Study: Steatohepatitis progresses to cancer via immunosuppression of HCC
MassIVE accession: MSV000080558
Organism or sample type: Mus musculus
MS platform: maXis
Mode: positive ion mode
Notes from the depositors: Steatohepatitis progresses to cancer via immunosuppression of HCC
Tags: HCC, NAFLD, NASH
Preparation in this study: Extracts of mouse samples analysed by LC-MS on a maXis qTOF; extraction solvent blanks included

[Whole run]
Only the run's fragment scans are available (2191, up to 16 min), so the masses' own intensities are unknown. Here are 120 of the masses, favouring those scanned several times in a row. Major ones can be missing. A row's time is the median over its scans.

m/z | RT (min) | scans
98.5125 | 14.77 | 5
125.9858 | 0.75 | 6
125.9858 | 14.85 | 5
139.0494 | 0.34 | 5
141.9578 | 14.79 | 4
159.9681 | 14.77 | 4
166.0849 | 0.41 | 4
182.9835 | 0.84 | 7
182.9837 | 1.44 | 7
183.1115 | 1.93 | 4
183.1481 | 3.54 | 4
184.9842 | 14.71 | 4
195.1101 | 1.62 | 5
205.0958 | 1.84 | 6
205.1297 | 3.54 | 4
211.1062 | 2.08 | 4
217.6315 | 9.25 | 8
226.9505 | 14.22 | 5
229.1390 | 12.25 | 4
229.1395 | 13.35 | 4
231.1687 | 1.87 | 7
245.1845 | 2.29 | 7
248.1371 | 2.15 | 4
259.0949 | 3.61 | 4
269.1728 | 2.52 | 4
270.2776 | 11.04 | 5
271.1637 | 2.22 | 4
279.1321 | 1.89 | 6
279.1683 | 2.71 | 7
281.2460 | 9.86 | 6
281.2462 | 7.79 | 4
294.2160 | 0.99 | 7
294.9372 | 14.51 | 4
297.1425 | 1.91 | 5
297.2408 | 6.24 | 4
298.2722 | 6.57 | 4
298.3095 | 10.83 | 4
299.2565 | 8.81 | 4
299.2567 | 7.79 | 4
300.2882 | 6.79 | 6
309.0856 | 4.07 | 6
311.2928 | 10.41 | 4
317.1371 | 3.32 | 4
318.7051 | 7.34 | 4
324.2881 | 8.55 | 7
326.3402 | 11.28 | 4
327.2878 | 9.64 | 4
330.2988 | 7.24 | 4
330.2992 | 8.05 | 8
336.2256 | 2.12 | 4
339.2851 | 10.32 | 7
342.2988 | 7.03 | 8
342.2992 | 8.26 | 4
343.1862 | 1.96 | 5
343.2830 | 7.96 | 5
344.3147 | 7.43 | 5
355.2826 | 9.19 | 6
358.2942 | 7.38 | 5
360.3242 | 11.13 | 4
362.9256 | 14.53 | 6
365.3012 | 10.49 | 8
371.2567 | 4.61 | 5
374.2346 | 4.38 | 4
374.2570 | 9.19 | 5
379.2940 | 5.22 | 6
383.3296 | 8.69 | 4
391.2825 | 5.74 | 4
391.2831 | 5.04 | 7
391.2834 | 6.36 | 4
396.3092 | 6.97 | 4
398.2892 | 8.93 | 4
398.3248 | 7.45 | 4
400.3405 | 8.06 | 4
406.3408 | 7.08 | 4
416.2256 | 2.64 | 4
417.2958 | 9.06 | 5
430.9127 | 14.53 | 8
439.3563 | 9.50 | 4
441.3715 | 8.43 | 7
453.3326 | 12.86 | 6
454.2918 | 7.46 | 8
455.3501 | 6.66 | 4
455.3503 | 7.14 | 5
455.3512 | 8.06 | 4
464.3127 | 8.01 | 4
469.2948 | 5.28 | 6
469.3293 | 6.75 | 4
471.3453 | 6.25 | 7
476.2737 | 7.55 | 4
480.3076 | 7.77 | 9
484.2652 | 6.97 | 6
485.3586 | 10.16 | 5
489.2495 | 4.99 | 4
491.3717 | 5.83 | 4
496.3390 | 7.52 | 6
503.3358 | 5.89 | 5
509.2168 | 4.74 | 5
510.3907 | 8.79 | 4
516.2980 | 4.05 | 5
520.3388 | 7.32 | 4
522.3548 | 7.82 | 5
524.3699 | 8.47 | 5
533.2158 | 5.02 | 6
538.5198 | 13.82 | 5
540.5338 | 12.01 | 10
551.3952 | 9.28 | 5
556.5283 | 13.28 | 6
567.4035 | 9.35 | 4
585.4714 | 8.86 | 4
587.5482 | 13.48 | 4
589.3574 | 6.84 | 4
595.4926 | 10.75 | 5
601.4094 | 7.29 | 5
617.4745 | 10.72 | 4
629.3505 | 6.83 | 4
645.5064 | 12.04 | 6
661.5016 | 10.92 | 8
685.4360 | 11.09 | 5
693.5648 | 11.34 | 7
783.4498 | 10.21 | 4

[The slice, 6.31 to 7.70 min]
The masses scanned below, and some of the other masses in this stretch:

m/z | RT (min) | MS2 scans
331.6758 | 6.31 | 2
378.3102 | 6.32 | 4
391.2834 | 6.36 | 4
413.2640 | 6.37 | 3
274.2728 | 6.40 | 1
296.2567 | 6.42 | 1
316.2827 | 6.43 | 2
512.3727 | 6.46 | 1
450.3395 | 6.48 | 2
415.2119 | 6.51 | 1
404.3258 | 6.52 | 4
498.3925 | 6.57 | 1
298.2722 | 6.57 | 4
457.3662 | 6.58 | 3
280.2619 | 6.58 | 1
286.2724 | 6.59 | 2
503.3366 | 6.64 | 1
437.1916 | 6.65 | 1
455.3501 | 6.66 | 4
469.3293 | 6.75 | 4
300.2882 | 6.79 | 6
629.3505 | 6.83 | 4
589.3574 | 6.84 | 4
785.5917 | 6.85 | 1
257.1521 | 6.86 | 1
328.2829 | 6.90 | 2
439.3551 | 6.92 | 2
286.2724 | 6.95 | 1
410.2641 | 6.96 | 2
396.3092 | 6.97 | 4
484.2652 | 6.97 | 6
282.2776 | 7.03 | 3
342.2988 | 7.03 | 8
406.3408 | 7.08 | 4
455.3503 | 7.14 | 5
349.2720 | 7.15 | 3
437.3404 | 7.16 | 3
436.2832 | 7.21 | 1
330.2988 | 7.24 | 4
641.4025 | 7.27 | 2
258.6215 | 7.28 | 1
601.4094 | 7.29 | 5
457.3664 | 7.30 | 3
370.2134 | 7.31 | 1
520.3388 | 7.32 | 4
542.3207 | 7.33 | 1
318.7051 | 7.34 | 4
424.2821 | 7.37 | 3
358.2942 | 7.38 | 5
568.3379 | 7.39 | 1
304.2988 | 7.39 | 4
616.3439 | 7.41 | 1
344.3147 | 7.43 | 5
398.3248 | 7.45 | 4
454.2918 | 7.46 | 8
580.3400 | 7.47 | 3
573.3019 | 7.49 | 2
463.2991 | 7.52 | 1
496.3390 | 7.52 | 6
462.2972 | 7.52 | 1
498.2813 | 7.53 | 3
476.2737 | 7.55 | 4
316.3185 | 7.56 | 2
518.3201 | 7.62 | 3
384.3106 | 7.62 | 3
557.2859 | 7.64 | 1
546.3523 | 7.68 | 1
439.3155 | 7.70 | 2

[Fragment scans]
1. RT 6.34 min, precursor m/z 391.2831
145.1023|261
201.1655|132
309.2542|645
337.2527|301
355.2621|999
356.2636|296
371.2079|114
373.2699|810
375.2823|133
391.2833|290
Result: Likely 12-Ketolithocholic acid, CC(CCC(=O)O)C1CCC2C3CCC4CC(O)CCC4(C)C3CC(=O)C12C or a close isomer (C24H38O4, [M+H]+). Confidence 0.80. Likely class: Steroids and steroid derivatives.
Peak assignments:
  391.2833 C24H39O4+ precursor
  373.2699 C24H37O3+ (loss of H2O)
  355.2621 C24H35O2+ (loss of 2 H2O)
  337.2527 C24H33O+ (loss of 3 H2O)
  309.2542 C23H33+
Chance of each structure for C24H38O4 [M+H]+:
  12-Ketolithocholic acid, CC(CCC(=O)O)C1CCC2C3CCC4CC(O)CCC4(C)C3CC(=O)C12C (49%)
  CC(CCC(=O)O)C1CCC2C3CCC4CCCCC4(C)C3C(=O)C(O)C12C (7%)
  3beta-Hydroxy-11-oxo-5beta-cholan-24-oic Acid, CC(CCC(=O)O)C1CCC2C3CCC4CC(O)CCC4(C)C3C(=O)CC12C (4%)
  3a,7k-chenodeoxy-cholic-acid, CC(CCC(=O)O)C1CCC2C3C(=O)CC4CC(O)CCC4(C)C3CCC12C (4%)
  7beta-Hydroxy-12-oxo-5beta-cholan-24-oic Acid, CC(CCC(=O)O)C1CCC2C3C(O)CC4CCCCC4(C)C3CC(=O)C12C (4%)
  not listed (32%)

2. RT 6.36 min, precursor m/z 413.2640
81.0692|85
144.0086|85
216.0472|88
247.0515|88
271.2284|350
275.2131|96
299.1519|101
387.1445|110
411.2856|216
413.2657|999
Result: Comes out with scan 1, and the two masses fit one molecule, C24H38O4, as [M+H]+ there and [M+Na]+ here. So this ion is probably C24H38NaO4+.

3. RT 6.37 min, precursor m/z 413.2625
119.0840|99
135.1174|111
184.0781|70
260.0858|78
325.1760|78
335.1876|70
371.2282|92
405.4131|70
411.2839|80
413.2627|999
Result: Appears at about the same time as scan 1, and together they fit one molecule, C24H38O4, as [M+H]+ there and [M+Na]+ here. So this ion is probably C24H38NaO4+.

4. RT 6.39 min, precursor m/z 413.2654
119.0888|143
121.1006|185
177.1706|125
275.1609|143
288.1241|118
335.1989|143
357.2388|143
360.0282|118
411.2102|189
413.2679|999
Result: Comes out with scan 1, and together they fit one molecule, C24H38O4, as [M+H]+ there and [M+Na]+ here. So this ion is probably C24H38NaO4+.

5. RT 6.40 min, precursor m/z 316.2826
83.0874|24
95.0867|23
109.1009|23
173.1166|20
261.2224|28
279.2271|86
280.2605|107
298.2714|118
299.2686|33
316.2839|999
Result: Tentative composition C18H38NO3+. Confidence 0.86.
Peak assignments:
  316.2839 C18H38NO3+ precursor
  298.2714 C18H36NO2+ (loss of H2O)
  280.2605 C18H34NO+ (loss of 2 H2O)
  173.1166 C9H17O3+ (loss of C9H21N)
  109.1009 C8H13+
  95.0867 C7H11+

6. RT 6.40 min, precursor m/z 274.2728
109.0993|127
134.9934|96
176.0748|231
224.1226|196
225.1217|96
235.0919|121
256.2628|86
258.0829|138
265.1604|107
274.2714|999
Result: Tentative composition C16H36NO2+. A better scan would help confirm this.

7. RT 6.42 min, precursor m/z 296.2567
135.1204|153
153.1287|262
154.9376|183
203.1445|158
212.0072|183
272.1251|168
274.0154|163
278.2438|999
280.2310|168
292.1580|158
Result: Ion formula C18H34NO2+; adduct and structure open. Some main peaks are unassigned, so the spectrum may be mixed.

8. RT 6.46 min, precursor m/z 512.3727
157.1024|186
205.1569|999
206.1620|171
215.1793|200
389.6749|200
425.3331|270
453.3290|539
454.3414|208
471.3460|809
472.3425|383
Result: Tentative composition C32H50NO4+. Another ion of the same compound would help confirm this. Confidence 0.62.
Peak assignments:
  472.3425 C29H46NO4+ (loss of C3H4)
  471.3460 C30H47O4+ (loss of C2H3N)
  215.1793 C16H23+
  205.1569 C14H21O+

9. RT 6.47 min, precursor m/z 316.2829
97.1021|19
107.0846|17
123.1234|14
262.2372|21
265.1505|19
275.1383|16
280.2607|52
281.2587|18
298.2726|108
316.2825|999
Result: Tentative composition C18H38NO3+. Confidence 0.89.
Peak assignments:
  316.2825 C18H38NO3+ precursor
  298.2726 C18H36NO2+ (loss of H2O)
  280.2607 C18H34NO+ (loss of 2 H2O)
  262.2372 C14H32NO3+ (loss of C4H6)
  107.0846 C8H11+
  97.1021 C7H13+
Chance of each structure for C18H37NO3 [M+H]+:
  Prosopine, CC(O)CCCCCCCCCCC1CCC(O)C(CO)N1 (19%)
  not listed (81%)

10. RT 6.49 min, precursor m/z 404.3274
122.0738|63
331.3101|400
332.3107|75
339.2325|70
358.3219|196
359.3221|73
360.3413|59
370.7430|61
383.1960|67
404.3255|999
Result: Tentative composition C24H42N3O2+. A better scan would help confirm this.

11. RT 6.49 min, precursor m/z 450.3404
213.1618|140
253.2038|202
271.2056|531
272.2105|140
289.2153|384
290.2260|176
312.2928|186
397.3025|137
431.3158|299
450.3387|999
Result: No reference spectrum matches. No formula scored well.

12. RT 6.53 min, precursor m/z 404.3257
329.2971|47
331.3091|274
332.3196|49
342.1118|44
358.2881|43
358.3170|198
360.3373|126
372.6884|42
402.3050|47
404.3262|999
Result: Likely formula C24H41N3O2 ([M+H]+, ion C24H42N3O2+). Confidence 0.89. Likely class: Carboxylic acids and derivatives. A better scan would help confirm this.
Peak assignments:
  404.3262 C24H42N3O2+ precursor
  360.3373 C23H42N3+ (loss of CO2)
  358.3170 C23H40N3+ (loss of CH2O2)
  331.3091 C22H39N2+ (loss of C2H3NO2)
  329.2971 C22H37N2+ (loss of C2H5NO2)
Chance of each structure for C24H41N3O2 [M+H]+:
  CCCCCCCCC=CCCCCCCCC1NC(C(=O)O)Cc2[nH]cnc21 (in silico) (18%)
  not listed (82%)

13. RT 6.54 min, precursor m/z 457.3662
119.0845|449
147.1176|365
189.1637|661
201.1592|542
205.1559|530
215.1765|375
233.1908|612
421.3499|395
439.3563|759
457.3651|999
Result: Likely formula C30H48O3 ([M+H]+, ion C30H49O3+). Confidence 0.82.
Peak assignments:
  457.3651 C30H49O3+ precursor
  439.3563 C30H47O2+ (loss of H2O)
  233.1908 C16H25O+
  215.1765 C16H23+
  205.1559 C14H21O+
  189.1637 C14H21+
  147.1176 C11H15+
  119.0845 C9H11+

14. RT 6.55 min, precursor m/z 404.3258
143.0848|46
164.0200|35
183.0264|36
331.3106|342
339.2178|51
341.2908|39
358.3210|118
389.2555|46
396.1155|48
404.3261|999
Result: Likely formula C24H41N3O2 ([M+H]+, ion C24H42N3O2+). A better scan would help confirm this. Confidence 0.89.
Peak assignments:
  404.3261 C24H42N3O2+ precursor
  358.3210 C23H40N3+ (loss of CH2O2)
  341.2908 C23H37N2+ (loss of CH5NO2)
  331.3106 C22H39N2+ (loss of C2H3NO2)
  143.0848 C11H11+
Chance of each structure for C24H41N3O2 [M+H]+:
  CCCCCCCCC=CCCCCCCCC1NC(C(=O)O)Cc2[nH]cnc21 (in silico) (18%)
  not listed (82%)

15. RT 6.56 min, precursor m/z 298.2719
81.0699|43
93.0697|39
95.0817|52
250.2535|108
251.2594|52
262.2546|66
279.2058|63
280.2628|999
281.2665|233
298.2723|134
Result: A weak lead: SPB 18:2;O2, C18H35NO2, [M+H]+. Confidence 0.60.
Peak assignments:
  298.2723 C18H36NO2+ precursor
  280.2628 C18H34NO+ (loss of H2O)
  250.2535 C17H32N+ (loss of CH4O2)
  81.0699 C6H9+

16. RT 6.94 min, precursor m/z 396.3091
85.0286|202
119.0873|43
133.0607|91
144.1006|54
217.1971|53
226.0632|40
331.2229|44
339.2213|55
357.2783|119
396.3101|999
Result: acylcarnitine; CAR 16:2; C23H41NO4; [M+H]+. Double-bond position and branching are not determined.
Peak assignments:
  396.3101 C23H42NO4+ precursor
  144.1006 C7H14NO2+
  85.0286 C4H5O2+

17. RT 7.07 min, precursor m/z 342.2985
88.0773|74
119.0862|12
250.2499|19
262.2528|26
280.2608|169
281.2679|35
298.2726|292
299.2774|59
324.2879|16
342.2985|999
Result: Likely formula C20H39NO3 ([M+H]+, ion C20H40NO3+). Confidence 0.85.
Peak assignments:
  342.2985 C20H40NO3+ precursor
  324.2879 C20H38NO2+ (loss of H2O)
  298.2726 C18H36NO2+ (loss of C2H4O)
  280.2608 C18H34NO+ (loss of C2H6O2)
  262.2528 C18H32N+
  250.2499 C17H32N+ (loss of C3H8O3)
  119.0862 C9H11+
Chance of each structure for C20H39NO3 [M+H]+:
  4-(2-aminoethyl)-2-(1-hydroxyethyl)hexadec-9-enoic acid, CCCCCCC=CCCCCC(CCN)CC(C(=O)O)C(C)O (7%)
  CCCCCCC=CCCCC(CCC(C(=O)O)C(C)O)CNC (5%)
  not listed (88%)

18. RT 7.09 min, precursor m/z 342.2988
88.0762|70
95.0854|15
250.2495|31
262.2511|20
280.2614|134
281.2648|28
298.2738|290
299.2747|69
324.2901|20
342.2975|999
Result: Likely formula C20H39NO3 ([M+H]+, ion C20H40NO3+). Confidence 0.85.
Peak assignments:
  342.2975 C20H40NO3+ precursor
  324.2901 C20H38NO2+ (loss of H2O)
  298.2738 C18H36NO2+ (loss of C2H4O)
  280.2614 C18H34NO+ (loss of C2H6O2)
  262.2511 C18H32N+
  250.2495 C17H32N+ (loss of C3H8O3)
  95.0854 C7H11+
  88.0762 C4H10NO+
Chance of each structure for C20H39NO3 [M+H]+:
  4-(2-aminoethyl)-2-(1-hydroxyethyl)hexadec-9-enoic acid, CCCCCCC=CCCCCC(CCN)CC(C(=O)O)C(C)O (7%)
  CCCCCCC=CCCCC(CCC(C(=O)O)C(C)O)CNC (5%)
  not listed (88%)

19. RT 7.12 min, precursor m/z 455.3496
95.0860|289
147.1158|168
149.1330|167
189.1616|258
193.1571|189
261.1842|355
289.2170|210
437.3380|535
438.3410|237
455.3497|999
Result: Ion formula C30H47O3+; adduct and structure open. Confidence 0.99.
Peak assignments:
  455.3497 C30H47O3+ precursor
  437.3380 C30H45O2+ (loss of H2O)
  289.2170 C19H29O2+ (loss of C11H18O)
  261.1842 C17H25O2+ (loss of C13H22O)
  193.1571 C13H21O+
  189.1616 C14H21+
  149.1330 C11H17+
  147.1158 C11H15+
  95.0860 C7H11+

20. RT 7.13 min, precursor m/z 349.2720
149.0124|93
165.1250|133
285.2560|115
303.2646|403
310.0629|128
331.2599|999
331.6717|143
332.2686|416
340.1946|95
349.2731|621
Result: Ion formula C22H37O3+; adduct and structure open. Confidence 0.98.
Peak assignments:
  349.2731 C22H37O3+ precursor
  331.2599 C22H35O2+ (loss of H2O)
  303.2646 C21H35O+ (loss of CH2O2)
  285.2560 C21H33+ (loss of CH2O2 + H2O)

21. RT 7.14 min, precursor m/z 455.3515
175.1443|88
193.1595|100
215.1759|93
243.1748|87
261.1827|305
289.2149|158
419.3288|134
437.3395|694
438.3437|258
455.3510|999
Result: Ion formula C30H47O3+; adduct and structure open. Confidence 0.98.
Peak assignments:
  455.3510 C30H47O3+ precursor
  437.3395 C30H45O2+ (loss of H2O)
  419.3288 C30H43O+ (loss of 2 H2O)
  289.2149 C19H29O2+ (loss of C11H18O)
  261.1827 C17H25O2+ (loss of C13H22O)
  243.1748 C17H23O+
  193.1595 C13H21O+

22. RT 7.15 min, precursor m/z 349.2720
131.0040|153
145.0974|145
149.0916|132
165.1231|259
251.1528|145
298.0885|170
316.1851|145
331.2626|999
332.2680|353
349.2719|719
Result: Tentative composition C22H37O3+. Some main peaks are unassigned, so the spectrum may be mixed.

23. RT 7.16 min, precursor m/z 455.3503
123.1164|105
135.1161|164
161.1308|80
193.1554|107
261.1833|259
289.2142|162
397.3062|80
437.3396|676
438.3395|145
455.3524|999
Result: Ion formula C30H47O3+; adduct and structure open. Confidence 1.00.
Peak assignments:
  455.3524 C30H47O3+ precursor
  437.3396 C30H45O2+ (loss of H2O)
  397.3062 C27H41O2+ (loss of C3H6O)
  289.2142 C19H29O2+ (loss of C11H18O)
  261.1833 C17H25O2+ (loss of C13H22O)
  161.1308 C12H17+
  135.1161 C10H15+
  123.1164 C9H15+

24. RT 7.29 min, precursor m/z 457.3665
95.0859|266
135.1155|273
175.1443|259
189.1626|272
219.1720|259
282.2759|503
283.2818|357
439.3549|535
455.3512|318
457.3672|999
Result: Ion formula C30H49O3+; adduct and structure open. Confidence 0.99.
Peak assignments:
  457.3672 C30H49O3+ precursor
  439.3549 C30H47O2+ (loss of H2O)
  219.1720 C15H23O+
  189.1626 C14H21+
  135.1155 C10H15+
  95.0859 C7H11+

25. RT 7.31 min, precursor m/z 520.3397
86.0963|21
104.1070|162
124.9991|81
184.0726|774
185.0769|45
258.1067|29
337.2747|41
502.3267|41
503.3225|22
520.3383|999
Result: [M+H]+ of LPC 18:2, C26H50NO7P (rule-based lipid annotation). Double-bond position and branching are not determined.
Peak assignments:
  520.3383 C26H51NO7P+ precursor
  502.3267 C26H49NO6P+ (loss of H2O)
  184.0726 C5H15NO4P+
  124.9991 C2H6O4P+
  104.1070 C5H14NO+

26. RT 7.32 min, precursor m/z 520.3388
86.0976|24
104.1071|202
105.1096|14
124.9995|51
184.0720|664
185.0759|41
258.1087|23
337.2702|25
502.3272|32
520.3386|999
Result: lysophosphatidylcholine; LPC 18:2; C26H50NO7P; [M+H]+.
Peak assignments:
  520.3386 C26H51NO7P+ precursor
  502.3272 C26H49NO6P+ (loss of H2O)
  184.0720 C5H15NO4P+
  124.9995 C2H6O4P+
  104.1071 C5H14NO+

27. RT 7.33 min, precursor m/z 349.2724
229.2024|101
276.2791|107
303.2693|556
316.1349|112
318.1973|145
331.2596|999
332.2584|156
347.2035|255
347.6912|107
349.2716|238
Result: Ion formula C22H37O3+; adduct and structure open. Confidence 0.97.
Peak assignments:
  349.2716 C22H37O3+ precursor
  331.2596 C22H35O2+ (loss of H2O)
  303.2693 C21H35O+ (loss of CH2O2)

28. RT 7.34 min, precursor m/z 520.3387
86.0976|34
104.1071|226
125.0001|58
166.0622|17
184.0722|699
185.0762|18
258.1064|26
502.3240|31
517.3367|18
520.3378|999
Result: lysophosphatidylcholine; LPC 18:2; C26H50NO7P; [M+H]+.
Peak assignments:
  520.3378 C26H51NO7P+ precursor
  502.3240 C26H49NO6P+ (loss of H2O)
  184.0722 C5H15NO4P+
  125.0001 C2H6O4P+
  104.1071 C5H14NO+
  86.0976 C5H12N+

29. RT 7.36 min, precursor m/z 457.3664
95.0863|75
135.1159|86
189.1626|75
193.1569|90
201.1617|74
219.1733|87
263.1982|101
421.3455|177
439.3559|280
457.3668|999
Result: Ion formula C30H49O3+; adduct and structure open. Confidence 1.00.
Peak assignments:
  457.3668 C30H49O3+ precursor
  439.3559 C30H47O2+ (loss of H2O)
  421.3455 C30H45O+ (loss of 2 H2O)
  263.1982 C17H27O2+ (loss of C13H22O)
  219.1733 C15H23O+
  201.1617 C15H21+
  193.1569 C13H21O+
  189.1626 C14H21+
  135.1159 C10H15+
  95.0863 C7H11+

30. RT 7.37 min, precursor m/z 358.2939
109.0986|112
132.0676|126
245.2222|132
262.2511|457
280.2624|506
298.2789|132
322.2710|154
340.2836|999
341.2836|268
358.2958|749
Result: Ion formula C20H40NO4+; adduct and structure open. Confidence 0.95.
Peak assignments:
  358.2958 C20H40NO4+ precursor
  340.2836 C20H38NO3+ (loss of H2O)
  322.2710 C20H36NO2+ (loss of 2 H2O)
  280.2624 C18H34NO+ (loss of C2H6O3)
  262.2511 C18H32N+

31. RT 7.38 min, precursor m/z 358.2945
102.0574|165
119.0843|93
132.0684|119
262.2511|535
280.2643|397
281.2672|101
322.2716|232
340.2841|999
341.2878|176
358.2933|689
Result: Ion formula C20H40NO4+; adduct and structure open. Confidence 1.00.
Peak assignments:
  358.2933 C20H40NO4+ precursor
  340.2841 C20H38NO3+ (loss of H2O)
  322.2716 C20H36NO2+ (loss of 2 H2O)
  280.2643 C18H34NO+ (loss of C2H6O3)
  262.2511 C18H32N+
  119.0843 C9H11+

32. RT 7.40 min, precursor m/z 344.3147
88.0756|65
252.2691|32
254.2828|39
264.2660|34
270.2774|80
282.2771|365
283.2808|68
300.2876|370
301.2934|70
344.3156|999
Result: Likely formula C20H41NO3 ([M+H]+, ion C20H42NO3+). Confidence 0.72.
Peak assignments:
  344.3156 C20H42NO3+ precursor
  300.2876 C18H38NO2+ (loss of C2H4O)
  282.2771 C18H36NO+ (loss of C2H6O2)
  270.2774 C17H36NO+ (loss of C3H6O2)
  264.2660 C18H34N+
  254.2828 C17H36N+ (loss of C3H6O3)
  252.2691 C17H34N+ (loss of C3H8O3)
  88.0756 C4H10NO+
Chance of each structure for C20H41NO3 [M+H]+:
  4-(hydroxymethyl)-2-methyl-6-tetradecyl-1,3-oxazinan-5-ol, CCCCCCCCCCCCCCC1OC(C)NC(CO)C1O (10%)
  not listed (90%)

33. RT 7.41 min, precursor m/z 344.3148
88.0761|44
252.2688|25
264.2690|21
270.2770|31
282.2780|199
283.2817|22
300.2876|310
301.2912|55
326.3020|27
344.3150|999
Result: Likely formula C20H41NO3 ([M+H]+, ion C20H42NO3+). Confidence 0.74.
Peak assignments:
  344.3150 C20H42NO3+ precursor
  326.3020 C20H40NO2+ (loss of H2O)
  300.2876 C18H38NO2+ (loss of C2H4O)
  282.2780 C18H36NO+ (loss of C2H6O2)
  270.2770 C17H36NO+ (loss of C3H6O2)
  264.2690 C18H34N+
  252.2688 C17H34N+ (loss of C3H8O3)
  88.0761 C4H10NO+
Chance of each structure for C20H41NO3 [M+H]+:
  4-(hydroxymethyl)-2-methyl-6-tetradecyl-1,3-oxazinan-5-ol, CCCCCCCCCCCCCCC1OC(C)NC(CO)C1O (10%)
  not listed (90%)

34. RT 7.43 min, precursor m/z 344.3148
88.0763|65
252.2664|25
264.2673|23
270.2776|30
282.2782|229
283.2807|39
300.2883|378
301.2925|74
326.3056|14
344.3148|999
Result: Likely formula C20H41NO3 ([M+H]+, ion C20H42NO3+). Confidence 0.74.
Peak assignments:
  344.3148 C20H42NO3+ precursor
  300.2883 C18H38NO2+ (loss of C2H4O)
  282.2782 C18H36NO+ (loss of C2H6O2)
  270.2776 C17H36NO+ (loss of C3H6O2)
  264.2673 C18H34N+
  252.2664 C17H34N+ (loss of C3H8O3)
  88.0763 C4H10NO+
Chance of each structure for C20H41NO3 [M+H]+:
  4-(hydroxymethyl)-2-methyl-6-tetradecyl-1,3-oxazinan-5-ol, CCCCCCCCCCCCCCC1OC(C)NC(CO)C1O (10%)
  not listed (90%)

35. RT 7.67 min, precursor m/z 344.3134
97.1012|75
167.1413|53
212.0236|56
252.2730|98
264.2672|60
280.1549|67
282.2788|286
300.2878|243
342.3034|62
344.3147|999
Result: Tentative composition C20H42NO3+.

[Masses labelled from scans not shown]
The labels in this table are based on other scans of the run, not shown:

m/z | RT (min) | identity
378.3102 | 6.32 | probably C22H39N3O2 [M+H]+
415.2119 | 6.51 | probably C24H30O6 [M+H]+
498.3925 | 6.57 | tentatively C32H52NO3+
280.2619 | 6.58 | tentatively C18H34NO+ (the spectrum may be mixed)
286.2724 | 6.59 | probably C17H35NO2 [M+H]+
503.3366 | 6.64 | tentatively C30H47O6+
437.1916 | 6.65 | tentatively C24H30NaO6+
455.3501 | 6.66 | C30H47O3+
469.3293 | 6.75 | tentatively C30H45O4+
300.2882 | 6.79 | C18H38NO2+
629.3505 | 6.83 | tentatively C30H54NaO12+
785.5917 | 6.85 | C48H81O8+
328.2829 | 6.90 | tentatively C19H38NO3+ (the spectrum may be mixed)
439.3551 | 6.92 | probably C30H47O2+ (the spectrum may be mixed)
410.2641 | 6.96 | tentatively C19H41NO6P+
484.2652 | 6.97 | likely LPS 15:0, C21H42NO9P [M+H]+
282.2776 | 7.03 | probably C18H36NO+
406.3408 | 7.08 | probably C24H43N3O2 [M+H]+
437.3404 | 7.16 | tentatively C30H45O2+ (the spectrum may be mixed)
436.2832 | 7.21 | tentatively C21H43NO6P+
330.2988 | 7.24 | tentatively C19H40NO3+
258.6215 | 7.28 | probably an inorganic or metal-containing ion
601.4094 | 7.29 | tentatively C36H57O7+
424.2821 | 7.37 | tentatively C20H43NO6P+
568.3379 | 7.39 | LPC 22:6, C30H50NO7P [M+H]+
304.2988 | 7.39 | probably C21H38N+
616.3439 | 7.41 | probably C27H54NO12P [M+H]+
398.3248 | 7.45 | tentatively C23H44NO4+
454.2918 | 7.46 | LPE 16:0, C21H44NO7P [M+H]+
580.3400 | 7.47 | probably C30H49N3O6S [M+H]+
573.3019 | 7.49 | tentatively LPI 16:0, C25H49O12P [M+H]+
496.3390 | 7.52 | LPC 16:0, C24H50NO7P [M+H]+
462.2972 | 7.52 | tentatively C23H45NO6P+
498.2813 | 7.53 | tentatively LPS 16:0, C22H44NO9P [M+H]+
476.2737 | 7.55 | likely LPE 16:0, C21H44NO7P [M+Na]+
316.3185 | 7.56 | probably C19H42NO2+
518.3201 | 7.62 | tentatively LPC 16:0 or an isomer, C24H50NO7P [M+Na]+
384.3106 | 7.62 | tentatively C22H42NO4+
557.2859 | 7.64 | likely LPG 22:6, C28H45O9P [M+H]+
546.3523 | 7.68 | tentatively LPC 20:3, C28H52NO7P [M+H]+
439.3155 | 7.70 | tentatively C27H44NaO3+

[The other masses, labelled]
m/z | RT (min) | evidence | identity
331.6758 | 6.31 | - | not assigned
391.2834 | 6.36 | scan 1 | likely 12-Ketolithocholic acid or an isomer, C24H38O4 [M+H]+
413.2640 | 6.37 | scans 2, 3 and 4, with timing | probably [M+Na]+ of the molecule that gives 391.2834 (likely 12-Ketolithocholic acid or an isomer)
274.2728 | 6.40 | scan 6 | tentatively C16H36NO2+
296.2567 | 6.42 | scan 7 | probably C18H34NO2+ (the spectrum may be mixed)
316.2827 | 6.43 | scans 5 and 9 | tentatively C18H38NO3+
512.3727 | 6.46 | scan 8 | tentatively C32H50NO4+
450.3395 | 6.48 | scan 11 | not assigned
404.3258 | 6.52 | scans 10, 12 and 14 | probably C24H41N3O2 [M+H]+
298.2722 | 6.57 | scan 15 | tentatively SPB 18:2;O2, C18H35NO2 [M+H]+
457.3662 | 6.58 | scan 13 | probably C30H48O3 [M+H]+
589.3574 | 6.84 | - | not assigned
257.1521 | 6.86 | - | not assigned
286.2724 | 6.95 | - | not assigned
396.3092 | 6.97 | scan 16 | CAR 16:2, C23H41NO4 [M+H]+
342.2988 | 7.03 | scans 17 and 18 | probably C20H39NO3 [M+H]+
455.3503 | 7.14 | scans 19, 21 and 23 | C30H47O3+
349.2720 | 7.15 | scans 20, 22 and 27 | C22H37O3+
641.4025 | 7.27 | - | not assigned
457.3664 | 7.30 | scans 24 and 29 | C30H49O3+
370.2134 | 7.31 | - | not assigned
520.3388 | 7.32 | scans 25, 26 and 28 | LPC 18:2, C26H50NO7P [M+H]+
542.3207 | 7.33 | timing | probably [M+Na]+ of the molecule that gives 520.3388 (LPC 18:2)
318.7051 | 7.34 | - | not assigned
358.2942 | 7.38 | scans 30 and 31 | C20H40NO4+
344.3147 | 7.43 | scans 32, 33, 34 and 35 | probably C20H41NO3 [M+H]+
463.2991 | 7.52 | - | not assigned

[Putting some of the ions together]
- At 6.36 min, 2 masses probably come from one molecule, likely 12-Ketolithocholic acid or an isomer (C24H38O4): 391.2834 [M+H]+ and 413.2640 [M+Na]+.
- At 7.32 min, 2 masses probably come from one molecule, LPC 18:2 (C26H50NO7P): 520.3388 [M+H]+ and 542.3207 [M+Na]+.